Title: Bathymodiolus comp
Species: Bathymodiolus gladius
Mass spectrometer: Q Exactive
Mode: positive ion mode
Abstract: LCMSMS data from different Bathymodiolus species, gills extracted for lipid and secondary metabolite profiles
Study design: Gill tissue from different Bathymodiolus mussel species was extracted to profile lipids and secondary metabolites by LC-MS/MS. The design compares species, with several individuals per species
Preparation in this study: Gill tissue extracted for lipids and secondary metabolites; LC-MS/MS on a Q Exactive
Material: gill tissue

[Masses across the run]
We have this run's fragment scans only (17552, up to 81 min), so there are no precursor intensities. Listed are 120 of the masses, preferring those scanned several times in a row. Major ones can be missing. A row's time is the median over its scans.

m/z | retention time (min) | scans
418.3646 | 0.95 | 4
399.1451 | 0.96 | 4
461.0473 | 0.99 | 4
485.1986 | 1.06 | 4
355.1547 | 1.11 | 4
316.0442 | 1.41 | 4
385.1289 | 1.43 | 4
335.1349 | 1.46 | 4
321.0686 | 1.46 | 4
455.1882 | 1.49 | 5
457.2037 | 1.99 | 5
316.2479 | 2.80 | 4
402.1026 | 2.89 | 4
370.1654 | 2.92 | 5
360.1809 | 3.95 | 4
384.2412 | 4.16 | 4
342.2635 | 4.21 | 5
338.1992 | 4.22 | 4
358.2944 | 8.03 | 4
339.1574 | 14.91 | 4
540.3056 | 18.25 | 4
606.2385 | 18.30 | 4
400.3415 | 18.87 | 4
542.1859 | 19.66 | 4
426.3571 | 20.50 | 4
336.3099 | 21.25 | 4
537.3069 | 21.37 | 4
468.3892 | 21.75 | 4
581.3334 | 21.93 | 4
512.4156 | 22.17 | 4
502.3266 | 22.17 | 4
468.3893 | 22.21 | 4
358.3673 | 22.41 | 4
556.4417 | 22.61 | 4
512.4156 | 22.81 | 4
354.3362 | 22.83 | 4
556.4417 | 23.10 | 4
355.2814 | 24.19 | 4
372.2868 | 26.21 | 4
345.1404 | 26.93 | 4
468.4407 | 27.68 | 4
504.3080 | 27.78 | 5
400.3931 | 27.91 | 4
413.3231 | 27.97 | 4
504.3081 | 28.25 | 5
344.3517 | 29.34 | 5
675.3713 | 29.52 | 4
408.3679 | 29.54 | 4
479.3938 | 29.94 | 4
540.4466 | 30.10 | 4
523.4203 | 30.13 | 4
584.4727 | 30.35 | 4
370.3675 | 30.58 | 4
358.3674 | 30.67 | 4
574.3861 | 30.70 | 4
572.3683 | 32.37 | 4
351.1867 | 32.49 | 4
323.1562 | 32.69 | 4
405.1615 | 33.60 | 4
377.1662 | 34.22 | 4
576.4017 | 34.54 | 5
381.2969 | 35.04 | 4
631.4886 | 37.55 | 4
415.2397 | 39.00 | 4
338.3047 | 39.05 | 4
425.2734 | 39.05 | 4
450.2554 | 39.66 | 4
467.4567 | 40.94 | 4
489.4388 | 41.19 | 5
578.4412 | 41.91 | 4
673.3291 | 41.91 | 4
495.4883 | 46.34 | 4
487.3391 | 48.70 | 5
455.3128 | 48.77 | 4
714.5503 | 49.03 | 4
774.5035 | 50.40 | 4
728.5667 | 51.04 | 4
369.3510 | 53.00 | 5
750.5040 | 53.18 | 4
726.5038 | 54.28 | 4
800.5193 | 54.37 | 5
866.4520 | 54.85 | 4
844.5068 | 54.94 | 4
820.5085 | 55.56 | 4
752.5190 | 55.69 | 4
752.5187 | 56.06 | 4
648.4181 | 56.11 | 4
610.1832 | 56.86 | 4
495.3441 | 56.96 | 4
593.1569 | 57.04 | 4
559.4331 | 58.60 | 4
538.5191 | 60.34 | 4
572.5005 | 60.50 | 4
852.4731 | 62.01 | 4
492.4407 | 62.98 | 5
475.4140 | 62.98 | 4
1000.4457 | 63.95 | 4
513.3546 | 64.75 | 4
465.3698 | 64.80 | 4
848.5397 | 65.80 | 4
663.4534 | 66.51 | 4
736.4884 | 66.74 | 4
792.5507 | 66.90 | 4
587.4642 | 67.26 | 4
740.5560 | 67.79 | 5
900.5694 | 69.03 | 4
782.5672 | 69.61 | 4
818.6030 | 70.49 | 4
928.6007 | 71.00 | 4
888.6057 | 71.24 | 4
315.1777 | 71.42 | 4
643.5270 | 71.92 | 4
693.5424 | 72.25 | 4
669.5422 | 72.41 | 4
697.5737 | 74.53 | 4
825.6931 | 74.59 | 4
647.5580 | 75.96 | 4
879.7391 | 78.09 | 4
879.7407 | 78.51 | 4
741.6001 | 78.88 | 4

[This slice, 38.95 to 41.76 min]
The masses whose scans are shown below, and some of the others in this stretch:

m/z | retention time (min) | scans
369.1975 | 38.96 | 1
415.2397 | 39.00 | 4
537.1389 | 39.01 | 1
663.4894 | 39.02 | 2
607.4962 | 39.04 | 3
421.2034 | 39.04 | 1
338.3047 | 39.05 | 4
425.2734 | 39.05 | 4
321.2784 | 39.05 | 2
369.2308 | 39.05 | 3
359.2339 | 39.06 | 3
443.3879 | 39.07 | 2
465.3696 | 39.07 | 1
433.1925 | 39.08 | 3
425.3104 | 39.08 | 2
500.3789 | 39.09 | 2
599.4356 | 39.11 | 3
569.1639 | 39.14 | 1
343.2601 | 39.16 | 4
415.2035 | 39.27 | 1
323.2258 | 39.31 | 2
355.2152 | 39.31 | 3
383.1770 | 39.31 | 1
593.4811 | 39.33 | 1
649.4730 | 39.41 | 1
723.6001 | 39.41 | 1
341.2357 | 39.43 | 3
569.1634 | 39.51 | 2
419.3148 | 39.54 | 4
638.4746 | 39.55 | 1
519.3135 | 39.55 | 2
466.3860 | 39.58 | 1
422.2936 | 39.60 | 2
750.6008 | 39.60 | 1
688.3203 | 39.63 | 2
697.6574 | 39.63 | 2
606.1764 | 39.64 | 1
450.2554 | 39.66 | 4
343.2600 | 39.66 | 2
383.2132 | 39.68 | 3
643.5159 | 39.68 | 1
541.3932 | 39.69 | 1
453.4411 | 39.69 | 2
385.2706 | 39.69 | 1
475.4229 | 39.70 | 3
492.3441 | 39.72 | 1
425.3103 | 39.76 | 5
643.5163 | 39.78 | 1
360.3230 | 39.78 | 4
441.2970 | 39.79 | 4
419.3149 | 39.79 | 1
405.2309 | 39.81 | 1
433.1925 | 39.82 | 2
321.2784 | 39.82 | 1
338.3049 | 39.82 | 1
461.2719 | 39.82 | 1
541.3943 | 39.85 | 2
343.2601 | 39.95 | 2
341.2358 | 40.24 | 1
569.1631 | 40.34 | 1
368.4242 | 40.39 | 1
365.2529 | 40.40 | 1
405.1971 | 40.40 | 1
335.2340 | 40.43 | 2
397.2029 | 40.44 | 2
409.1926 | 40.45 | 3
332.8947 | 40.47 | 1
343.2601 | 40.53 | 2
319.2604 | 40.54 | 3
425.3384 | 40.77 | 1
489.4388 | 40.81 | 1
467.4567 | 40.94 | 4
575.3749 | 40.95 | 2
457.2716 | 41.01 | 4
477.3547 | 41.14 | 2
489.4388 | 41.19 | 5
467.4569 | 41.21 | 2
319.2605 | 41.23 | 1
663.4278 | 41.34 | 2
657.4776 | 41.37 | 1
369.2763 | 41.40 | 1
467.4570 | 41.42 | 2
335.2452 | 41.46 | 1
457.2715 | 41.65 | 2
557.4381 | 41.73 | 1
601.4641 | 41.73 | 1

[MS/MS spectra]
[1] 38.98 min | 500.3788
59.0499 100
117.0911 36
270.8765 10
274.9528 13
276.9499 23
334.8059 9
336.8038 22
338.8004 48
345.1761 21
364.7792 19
Ion formula probably C24H54NO9+. A better scan would help confirm this. Some main peaks are unassigned, so the spectrum may be mixed.

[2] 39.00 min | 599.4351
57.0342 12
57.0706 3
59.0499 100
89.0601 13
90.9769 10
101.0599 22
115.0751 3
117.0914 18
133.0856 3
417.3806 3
[M+H]+ of C30H62O11; a weak lead is CC(O)COC(C)COC(C)COC(C)COC(C)COCC(C)OCC(C)OCC(C)OCC(C)OCC(C)O or something close to it. Likely class: Organooxygen compounds.
Peak assignments: 57.0342: C3H5O+ | 59.0499: C3H7O+ | 89.0601: C4H9O2+ | 101.0599: C5H9O2+ | 117.0914: C6H13O2+

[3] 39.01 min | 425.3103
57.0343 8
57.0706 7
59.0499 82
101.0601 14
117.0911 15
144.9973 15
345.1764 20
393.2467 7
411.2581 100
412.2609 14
Ion formula C21H45O8+; adduct and structure open. Some main peaks are unassigned, so the spectrum may be mixed.

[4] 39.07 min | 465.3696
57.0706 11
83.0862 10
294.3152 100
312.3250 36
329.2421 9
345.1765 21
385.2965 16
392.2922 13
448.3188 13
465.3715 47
By mass alone: 83.0862 C6H11+, 57.0706 C4H9+.

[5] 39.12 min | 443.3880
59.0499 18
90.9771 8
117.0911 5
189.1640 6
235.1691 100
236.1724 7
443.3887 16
Ion formula probably C30H51O2+.
Peak assignments: 59.0499: C3H7O+ | 117.0911: C6H13O2+ | 189.1640: C14H21+ | 235.1691: C15H23O2+ | 443.3887: C30H51O2+ precursor

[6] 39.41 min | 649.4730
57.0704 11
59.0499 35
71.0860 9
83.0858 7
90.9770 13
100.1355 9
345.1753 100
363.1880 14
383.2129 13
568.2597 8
By mass alone: 83.0858 C6H11+, 71.0860 C5H11+, 57.0704 C4H9+.

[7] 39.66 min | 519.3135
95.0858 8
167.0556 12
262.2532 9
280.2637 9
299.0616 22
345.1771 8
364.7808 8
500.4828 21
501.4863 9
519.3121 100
Reads as siloxane background ion. A better scan would help confirm this.

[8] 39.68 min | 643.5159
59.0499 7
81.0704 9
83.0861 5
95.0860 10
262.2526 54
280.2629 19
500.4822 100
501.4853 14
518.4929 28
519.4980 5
Ion formula C36H72N2O5P+; adduct and structure open.

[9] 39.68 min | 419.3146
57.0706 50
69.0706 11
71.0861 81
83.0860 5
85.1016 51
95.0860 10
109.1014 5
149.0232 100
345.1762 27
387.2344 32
[M+H]+ of C26H42O4; a weak lead is Diisononyl phthalate, CC(C)CCCCCCOC(=O)c1ccccc1C(=O)OCCCCCCC(C)C or something close to it. Likely class: Benzene and substituted derivatives.
Peak assignments: 57.0706: C4H9+ | 69.0706: C5H9+ | 71.0861: C5H11+ | 83.0860: C6H11+ | 85.1016: C6H13+ | 95.0860: C7H11+ | 109.1014: C8H13+ | 149.0232: C8H5O3+
Ranked candidates for C26H42O4 [M+H]+: Diisononyl phthalate, CC(C)CCCCCCOC(=O)c1ccccc1C(=O)OCCCCCCC(C)C 31% | Dinonyl phthalate, CCCCCCCCCOC(=O)c1ccccc1C(=O)OCCCCCCCCC 5% | Bis(3,5,5-trimethylhexyl) phthalate, CC(CCOC(=O)c1ccccc1C(=O)OCCC(C)CC(C)(C)C)CC(C)(C)C 5% | Maxacalcitol, C=C1C(=CC=C2CCCC3(C)C2CCC3C(C)OCCC(C)(C)O)CC(O)CC1O 4% | not listed 55%

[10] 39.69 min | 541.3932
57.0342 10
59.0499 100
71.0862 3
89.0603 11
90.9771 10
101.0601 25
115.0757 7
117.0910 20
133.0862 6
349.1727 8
Tentatively PPG (9), CC(O)COC(C)COC(C)COC(C)COC(C)COC(C)COC(C)COC(C)COC(C)CO (C27H56O10, [M+H]+). Likely class: Organooxygen compounds.
Peak assignments: 57.0342: C3H5O+ | 59.0499: C3H7O+ | 89.0603: C4H9O2+ | 101.0601: C5H9O2+ | 115.0757: C6H11O2+ | 117.0910: C6H13O2+ | 133.0862: C6H13O3+
Ranked candidates for C27H56O10 [M+H]+: PPG (9), CC(O)COC(C)COC(C)COC(C)COC(C)COC(C)COC(C)COC(C)COC(C)CO 62% | not listed 38%

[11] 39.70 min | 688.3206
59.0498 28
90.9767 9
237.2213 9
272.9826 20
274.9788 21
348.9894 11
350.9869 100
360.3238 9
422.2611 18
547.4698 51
By mass alone: 59.0498 C3H7O+.

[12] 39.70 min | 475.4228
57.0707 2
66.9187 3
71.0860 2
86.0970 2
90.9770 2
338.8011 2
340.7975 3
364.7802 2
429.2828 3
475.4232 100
Ion formula C28H56N2NaO2+; adduct and structure open. Another ion of the same compound would help confirm this.

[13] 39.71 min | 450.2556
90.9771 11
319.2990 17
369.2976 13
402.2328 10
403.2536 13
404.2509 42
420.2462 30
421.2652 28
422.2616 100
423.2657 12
Precursor loses CO to 422.2616, CH2O to 420.2462, CH2O2 to 404.2509.

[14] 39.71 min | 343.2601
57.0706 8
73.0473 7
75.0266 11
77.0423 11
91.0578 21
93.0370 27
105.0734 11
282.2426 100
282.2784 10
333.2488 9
Ion formula probably C18H35N2O4+.
Peak assignments: 57.0706: C4H9+ | 282.2426: C17H32NO2+ (loss of CH3NO2)

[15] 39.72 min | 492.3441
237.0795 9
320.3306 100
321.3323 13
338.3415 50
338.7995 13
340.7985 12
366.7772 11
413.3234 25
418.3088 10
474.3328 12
Ion formula C25H51NO6P+; adduct and structure open.

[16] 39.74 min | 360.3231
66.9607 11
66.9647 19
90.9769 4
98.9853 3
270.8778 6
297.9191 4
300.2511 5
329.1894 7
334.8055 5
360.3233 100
Ion formula C22H43NNaO+; adduct and structure open. Another ion of the same compound would help confirm this.

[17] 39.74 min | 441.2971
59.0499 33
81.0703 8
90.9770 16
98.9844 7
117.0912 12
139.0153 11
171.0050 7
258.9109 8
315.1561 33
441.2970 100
[M+Na]+ of C26H42O4; a weak lead is Diisononyl phthalate, CC(C)CCCCCCOC(=O)c1ccccc1C(=O)OCCCCCCC(C)C or something close to it.
Peak assignments: 59.0499: C3H7O+ | 81.0703: C6H9+ | 117.0912: C6H13O2+ | 441.2970: C26H42NaO4+ precursor

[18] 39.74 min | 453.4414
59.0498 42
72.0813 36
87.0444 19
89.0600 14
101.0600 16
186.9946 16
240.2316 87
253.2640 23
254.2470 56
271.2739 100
Ion C28H57N2O2+, likely [M+H]+ of C28H56N2O2; structure open.

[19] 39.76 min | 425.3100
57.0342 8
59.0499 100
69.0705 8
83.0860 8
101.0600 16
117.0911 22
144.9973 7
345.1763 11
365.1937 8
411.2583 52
Likely PPG (7), CC(O)COC(C)COC(C)COC(C)COC(C)COC(C)COC(C)CO or a close isomer (C21H44O8, [M+H]+).
Peak assignments: 57.0342: C3H5O+ | 59.0499: C3H7O+ | 69.0705: C5H9+ | 83.0860: C6H11+ | 101.0600: C5H9O2+ | 117.0911: C6H13O2+
Ranked candidates for C21H44O8 [M+H]+: PPG (7), CC(O)COC(C)COC(C)COC(C)COC(C)COC(C)COC(C)CO 33% | CC(O)COCC(C)OCC(C)OCC(C)OCC(C)OCC(C)OCC(C)O 6% | not listed 61%

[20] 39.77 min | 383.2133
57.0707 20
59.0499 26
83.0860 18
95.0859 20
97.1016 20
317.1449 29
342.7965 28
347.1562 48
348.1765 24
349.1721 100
Precursor loses H2O + NH3 to 348.1765. By mass alone: 97.1016 C7H13+, 95.0859 C7H11+, 83.0860 C6H11+.

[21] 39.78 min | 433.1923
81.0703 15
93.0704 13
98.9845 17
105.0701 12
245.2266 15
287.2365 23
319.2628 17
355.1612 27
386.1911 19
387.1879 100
Precursor loses CH2O2 to 387.1879. By mass alone: 105.0701 C8H9+, 93.0704 C7H9+, 81.0703 C6H9+.

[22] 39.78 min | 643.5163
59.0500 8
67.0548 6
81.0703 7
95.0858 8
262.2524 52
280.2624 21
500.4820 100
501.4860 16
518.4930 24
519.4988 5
Ion formula C36H72N2O5P+; adduct and structure open.

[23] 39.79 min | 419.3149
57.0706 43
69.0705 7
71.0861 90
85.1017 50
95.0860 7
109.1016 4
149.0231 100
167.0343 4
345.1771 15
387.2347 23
By mass alone: 95.0860 C7H11+, 85.1017 C6H13+, 71.0861 C5H11+, 69.0705 C5H9+.

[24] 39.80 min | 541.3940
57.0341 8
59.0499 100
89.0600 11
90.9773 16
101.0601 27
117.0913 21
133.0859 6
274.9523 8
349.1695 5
Tentatively PPG (9), CC(O)COC(C)COC(C)COC(C)COC(C)COC(C)COC(C)COC(C)COC(C)CO (C27H56O10, [M+H]+). Likely class: Organooxygen compounds.
Peak assignments: 57.0341: C3H5O+ | 59.0499: C3H7O+ | 89.0600: C4H9O2+ | 101.0601: C5H9O2+ | 117.0913: C6H13O2+ | 133.0859: C6H13O3+
Ranked candidates for C27H56O10 [M+H]+: PPG (9), CC(O)COC(C)COC(C)COC(C)COC(C)COC(C)COC(C)COC(C)COC(C)CO 63% | not listed 37%

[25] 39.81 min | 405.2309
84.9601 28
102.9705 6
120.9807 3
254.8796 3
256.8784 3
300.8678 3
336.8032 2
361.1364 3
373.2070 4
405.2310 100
Precursor loses CH4O to 373.2070.

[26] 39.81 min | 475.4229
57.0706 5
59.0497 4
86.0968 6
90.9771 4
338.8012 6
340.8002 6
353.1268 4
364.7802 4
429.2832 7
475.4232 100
Appears at about the same time as scan 18, and the two masses fit one molecule, C28H56N2O2, as [M+H]+ there and [M+Na]+ here. So this ion is probably C28H56N2NaO2+.

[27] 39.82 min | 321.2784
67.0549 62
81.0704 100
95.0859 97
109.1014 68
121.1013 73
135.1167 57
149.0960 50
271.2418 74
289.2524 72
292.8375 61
Ion C21H37O2+, likely [M+H]+ of C21H36O2; structure open. Likely class: Fatty Acyls.
Peak assignments: 67.0549: C5H7+ | 81.0704: C6H9+ | 95.0859: C7H11+ | 109.1014: C8H13+ | 121.1013: C9H13+ | 135.1167: C10H15+ | 149.0960: C10H13O+ | 271.2418: C20H31+

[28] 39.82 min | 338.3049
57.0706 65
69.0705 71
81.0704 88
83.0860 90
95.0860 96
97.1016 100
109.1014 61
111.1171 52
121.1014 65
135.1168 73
Elutes with scan 27, and together they fit one molecule, C21H36O2, as [M+H]+ there and [M+NH4]+ here. So this ion is probably C21H40NO2+.
Peak assignments: 57.0706: C4H9+ | 69.0705: C5H9+ | 81.0704: C6H9+ | 83.0860: C6H11+ | 95.0860: C7H11+ | 97.1016: C7H13+ | 109.1014: C8H13+ | 111.1171: C8H15+ | 121.1014: C9H13+ | 135.1168: C10H15+

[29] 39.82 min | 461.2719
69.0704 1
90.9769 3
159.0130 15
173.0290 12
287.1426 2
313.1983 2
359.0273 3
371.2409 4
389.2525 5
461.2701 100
By mass alone: 69.0704 C5H9+.

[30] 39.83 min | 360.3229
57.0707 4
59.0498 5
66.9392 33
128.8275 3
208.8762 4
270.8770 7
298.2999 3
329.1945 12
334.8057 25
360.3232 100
Ion formula C22H43NNaO+; adduct and structure open. Another ion of the same compound would help confirm this.

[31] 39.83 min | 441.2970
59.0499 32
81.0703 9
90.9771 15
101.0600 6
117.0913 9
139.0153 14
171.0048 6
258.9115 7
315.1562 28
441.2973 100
[M+Na]+ of C26H42O4; a weak lead is Diisononyl phthalate, CC(C)CCCCCCOC(=O)c1ccccc1C(=O)OCCCCCCC(C)C or something close to it.
Peak assignments: 59.0499: C3H7O+ | 81.0703: C6H9+ | 101.0600: C5H9O2+ | 117.0913: C6H13O2+ | 441.2973: C26H42NaO4+ precursor

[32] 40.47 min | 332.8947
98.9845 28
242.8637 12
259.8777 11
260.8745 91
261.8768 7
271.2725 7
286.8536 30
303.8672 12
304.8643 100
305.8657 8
Reads as inorganic or metal-containing ion.

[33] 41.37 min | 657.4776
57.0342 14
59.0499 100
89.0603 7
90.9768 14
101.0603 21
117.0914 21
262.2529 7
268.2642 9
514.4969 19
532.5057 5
Likely PPG (11), CC(O)COC(C)COC(C)COC(C)COC(C)COC(C)COC(C)COC(C)COC(C)COC(C)COC(C)CO (C33H68O12, [M+H]+).
Peak assignments: 57.0342: C3H5O+ | 59.0499: C3H7O+ | 89.0603: C4H9O2+ | 101.0603: C5H9O2+ | 117.0914: C6H13O2+
Ranked candidates for C33H68O12 [M+H]+: PPG (11), CC(O)COC(C)COC(C)COC(C)COC(C)COC(C)COC(C)COC(C)COC(C)COC(C)COC(C)CO 86% | not listed 14%

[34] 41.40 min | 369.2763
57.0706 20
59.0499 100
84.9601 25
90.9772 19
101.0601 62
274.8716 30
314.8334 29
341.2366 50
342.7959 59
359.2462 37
By mass alone: 101.0601 C5H9O2+.

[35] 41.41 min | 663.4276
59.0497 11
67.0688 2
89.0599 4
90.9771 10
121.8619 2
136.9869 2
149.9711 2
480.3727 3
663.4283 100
By mass alone: 89.0599 C4H9O2+, 59.0497 C3H7O+. Commonly read as 89.0599 (polyethylene glycol unit), though other structures fit.

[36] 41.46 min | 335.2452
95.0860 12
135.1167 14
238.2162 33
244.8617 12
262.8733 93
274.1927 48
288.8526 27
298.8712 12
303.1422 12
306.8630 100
By mass alone: 135.1167 C10H15+, 95.0860 C7H11+.

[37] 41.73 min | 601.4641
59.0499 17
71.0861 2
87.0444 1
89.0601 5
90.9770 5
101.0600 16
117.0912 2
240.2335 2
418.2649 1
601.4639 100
By mass alone: 117.0912 C6H13O2+, 101.0600 C5H9O2+, 89.0601 C4H9O2+, 87.0444 C4H7O2+, 71.0861 C5H11+. Commonly read as 89.0601 (polyethylene glycol unit), though other structures fit.

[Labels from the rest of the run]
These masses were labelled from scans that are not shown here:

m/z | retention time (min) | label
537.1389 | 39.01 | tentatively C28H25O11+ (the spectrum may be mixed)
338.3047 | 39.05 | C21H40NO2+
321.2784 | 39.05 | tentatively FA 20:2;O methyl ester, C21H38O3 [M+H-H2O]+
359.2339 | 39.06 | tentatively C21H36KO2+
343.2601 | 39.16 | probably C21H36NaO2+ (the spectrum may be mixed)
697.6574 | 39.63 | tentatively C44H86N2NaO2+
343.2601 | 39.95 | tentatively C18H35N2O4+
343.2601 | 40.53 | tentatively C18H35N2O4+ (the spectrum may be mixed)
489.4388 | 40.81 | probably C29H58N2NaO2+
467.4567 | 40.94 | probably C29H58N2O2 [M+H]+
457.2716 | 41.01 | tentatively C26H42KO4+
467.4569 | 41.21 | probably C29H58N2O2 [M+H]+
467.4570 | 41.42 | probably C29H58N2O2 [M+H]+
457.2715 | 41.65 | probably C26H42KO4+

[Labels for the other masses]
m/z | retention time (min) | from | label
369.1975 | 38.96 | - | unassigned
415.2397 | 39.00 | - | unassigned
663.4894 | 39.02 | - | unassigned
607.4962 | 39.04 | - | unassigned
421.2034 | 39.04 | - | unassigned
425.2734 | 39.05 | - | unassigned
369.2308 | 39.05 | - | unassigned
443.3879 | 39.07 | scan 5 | tentatively C30H51O2+
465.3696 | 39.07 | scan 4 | unassigned
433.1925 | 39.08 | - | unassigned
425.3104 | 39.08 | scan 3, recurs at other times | probably C21H45O8+ (the spectrum may be mixed) (perhaps background, or a peak's tail)
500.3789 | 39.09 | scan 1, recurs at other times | tentatively C24H54NO9+ (the spectrum may be mixed) (perhaps background, or a peak's tail)
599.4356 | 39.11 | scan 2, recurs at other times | tentatively CC(O)COC(C)COC(C)COC(C)COC(C)COCC(C)OCC(C)OCC(C)OCC(C)OCC(C)O or an isomer, C30H62O11 [M+H]+, usually a lab contaminant (perhaps background, or a peak's tail)
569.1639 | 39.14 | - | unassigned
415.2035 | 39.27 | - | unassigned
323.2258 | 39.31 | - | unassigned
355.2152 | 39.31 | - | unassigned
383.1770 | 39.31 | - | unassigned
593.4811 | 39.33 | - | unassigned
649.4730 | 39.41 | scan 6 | unassigned
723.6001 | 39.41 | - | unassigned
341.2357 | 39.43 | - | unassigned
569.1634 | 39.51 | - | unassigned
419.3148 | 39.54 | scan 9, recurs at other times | tentatively Diisononyl phthalate or an isomer, C26H42O4 [M+H]+, usually a lab contaminant (perhaps background, or a peak's tail)
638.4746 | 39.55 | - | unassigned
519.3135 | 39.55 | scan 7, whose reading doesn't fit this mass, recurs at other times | unassigned (perhaps background, or a peak's tail)
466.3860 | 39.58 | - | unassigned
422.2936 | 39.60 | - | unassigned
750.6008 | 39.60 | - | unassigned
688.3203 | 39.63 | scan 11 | unassigned
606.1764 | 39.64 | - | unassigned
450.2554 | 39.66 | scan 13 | unassigned
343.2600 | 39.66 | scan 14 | tentatively C18H35N2O4+
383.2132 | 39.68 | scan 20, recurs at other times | unassigned (perhaps background, or a peak's tail)
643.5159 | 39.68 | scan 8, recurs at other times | probably C36H72N2O5P+ (perhaps background, or a peak's tail)
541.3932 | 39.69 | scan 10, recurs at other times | tentatively PPG (9), C27H56O10 [M+H]+, usually a lab contaminant (perhaps background, or a peak's tail)
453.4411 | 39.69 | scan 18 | probably C28H56N2O2 [M+H]+
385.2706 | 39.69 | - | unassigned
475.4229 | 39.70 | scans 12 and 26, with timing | probably [M+Na]+ of the molecule that gives 453.4411 (C28H56N2O2)
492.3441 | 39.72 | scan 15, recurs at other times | probably C25H51NO6P+ (perhaps background, or a peak's tail)
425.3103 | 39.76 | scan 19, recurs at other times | likely PPG (7) or an isomer, C21H44O8 [M+H]+, usually a lab contaminant (perhaps background, or a peak's tail)
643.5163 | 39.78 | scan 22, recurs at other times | probably C36H72N2O5P+ (perhaps background, or a peak's tail)
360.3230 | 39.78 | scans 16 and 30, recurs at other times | probably C22H43NNaO+ (perhaps background, or a peak's tail)
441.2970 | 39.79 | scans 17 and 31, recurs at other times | tentatively Diisononyl phthalate or an isomer, C26H42O4 [M+Na]+, usually a lab contaminant (perhaps background, or a peak's tail)
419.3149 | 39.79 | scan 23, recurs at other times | unassigned (perhaps background, or a peak's tail)
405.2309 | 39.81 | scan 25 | unassigned
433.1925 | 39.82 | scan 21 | unassigned
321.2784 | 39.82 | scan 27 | probably C21H36O2 [M+H]+
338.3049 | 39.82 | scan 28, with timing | probably [M+NH4]+ of the molecule that gives 321.2784 (C21H36O2)
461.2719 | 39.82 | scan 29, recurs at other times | unassigned (perhaps background, or a peak's tail)
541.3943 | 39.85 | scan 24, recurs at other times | tentatively PPG (9), C27H56O10 [M+H]+, usually a lab contaminant (perhaps background, or a peak's tail)
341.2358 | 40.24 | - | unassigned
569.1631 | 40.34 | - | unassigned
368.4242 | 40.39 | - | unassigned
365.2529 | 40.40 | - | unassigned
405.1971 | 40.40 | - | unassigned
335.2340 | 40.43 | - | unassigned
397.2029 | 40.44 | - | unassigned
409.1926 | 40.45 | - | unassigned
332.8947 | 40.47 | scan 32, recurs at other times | probably an inorganic or metal-containing ion (perhaps background, or a peak's tail)
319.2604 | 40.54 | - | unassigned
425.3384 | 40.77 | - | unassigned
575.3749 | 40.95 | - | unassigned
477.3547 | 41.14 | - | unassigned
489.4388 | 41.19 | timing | probably [M+Na]+ of the molecule that gives 467.4569 (C29H58N2O2)
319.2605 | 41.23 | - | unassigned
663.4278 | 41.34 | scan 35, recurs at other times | unassigned (perhaps background, or a peak's tail)
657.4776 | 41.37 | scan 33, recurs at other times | likely PPG (11), C33H68O12 [M+H]+, usually a lab contaminant (perhaps background, or a peak's tail)
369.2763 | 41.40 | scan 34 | unassigned
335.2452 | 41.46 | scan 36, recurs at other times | unassigned (perhaps background, or a peak's tail)
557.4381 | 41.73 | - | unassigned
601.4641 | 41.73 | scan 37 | unassigned

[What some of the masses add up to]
- At 39.69 min, 2 masses probably come from one molecule, C28H56N2O2: 453.4411 [M+H]+ and 475.4229 [M+Na]+.
- At 39.82 min, 2 masses probably come from one molecule, C21H36O2: 321.2784 [M+H]+ and 338.3049 [M+NH4]+.
- At 41.21 min, 2 masses probably come from one molecule, C29H58N2O2: 467.4569 [M+H]+ and 489.4388 [M+Na]+.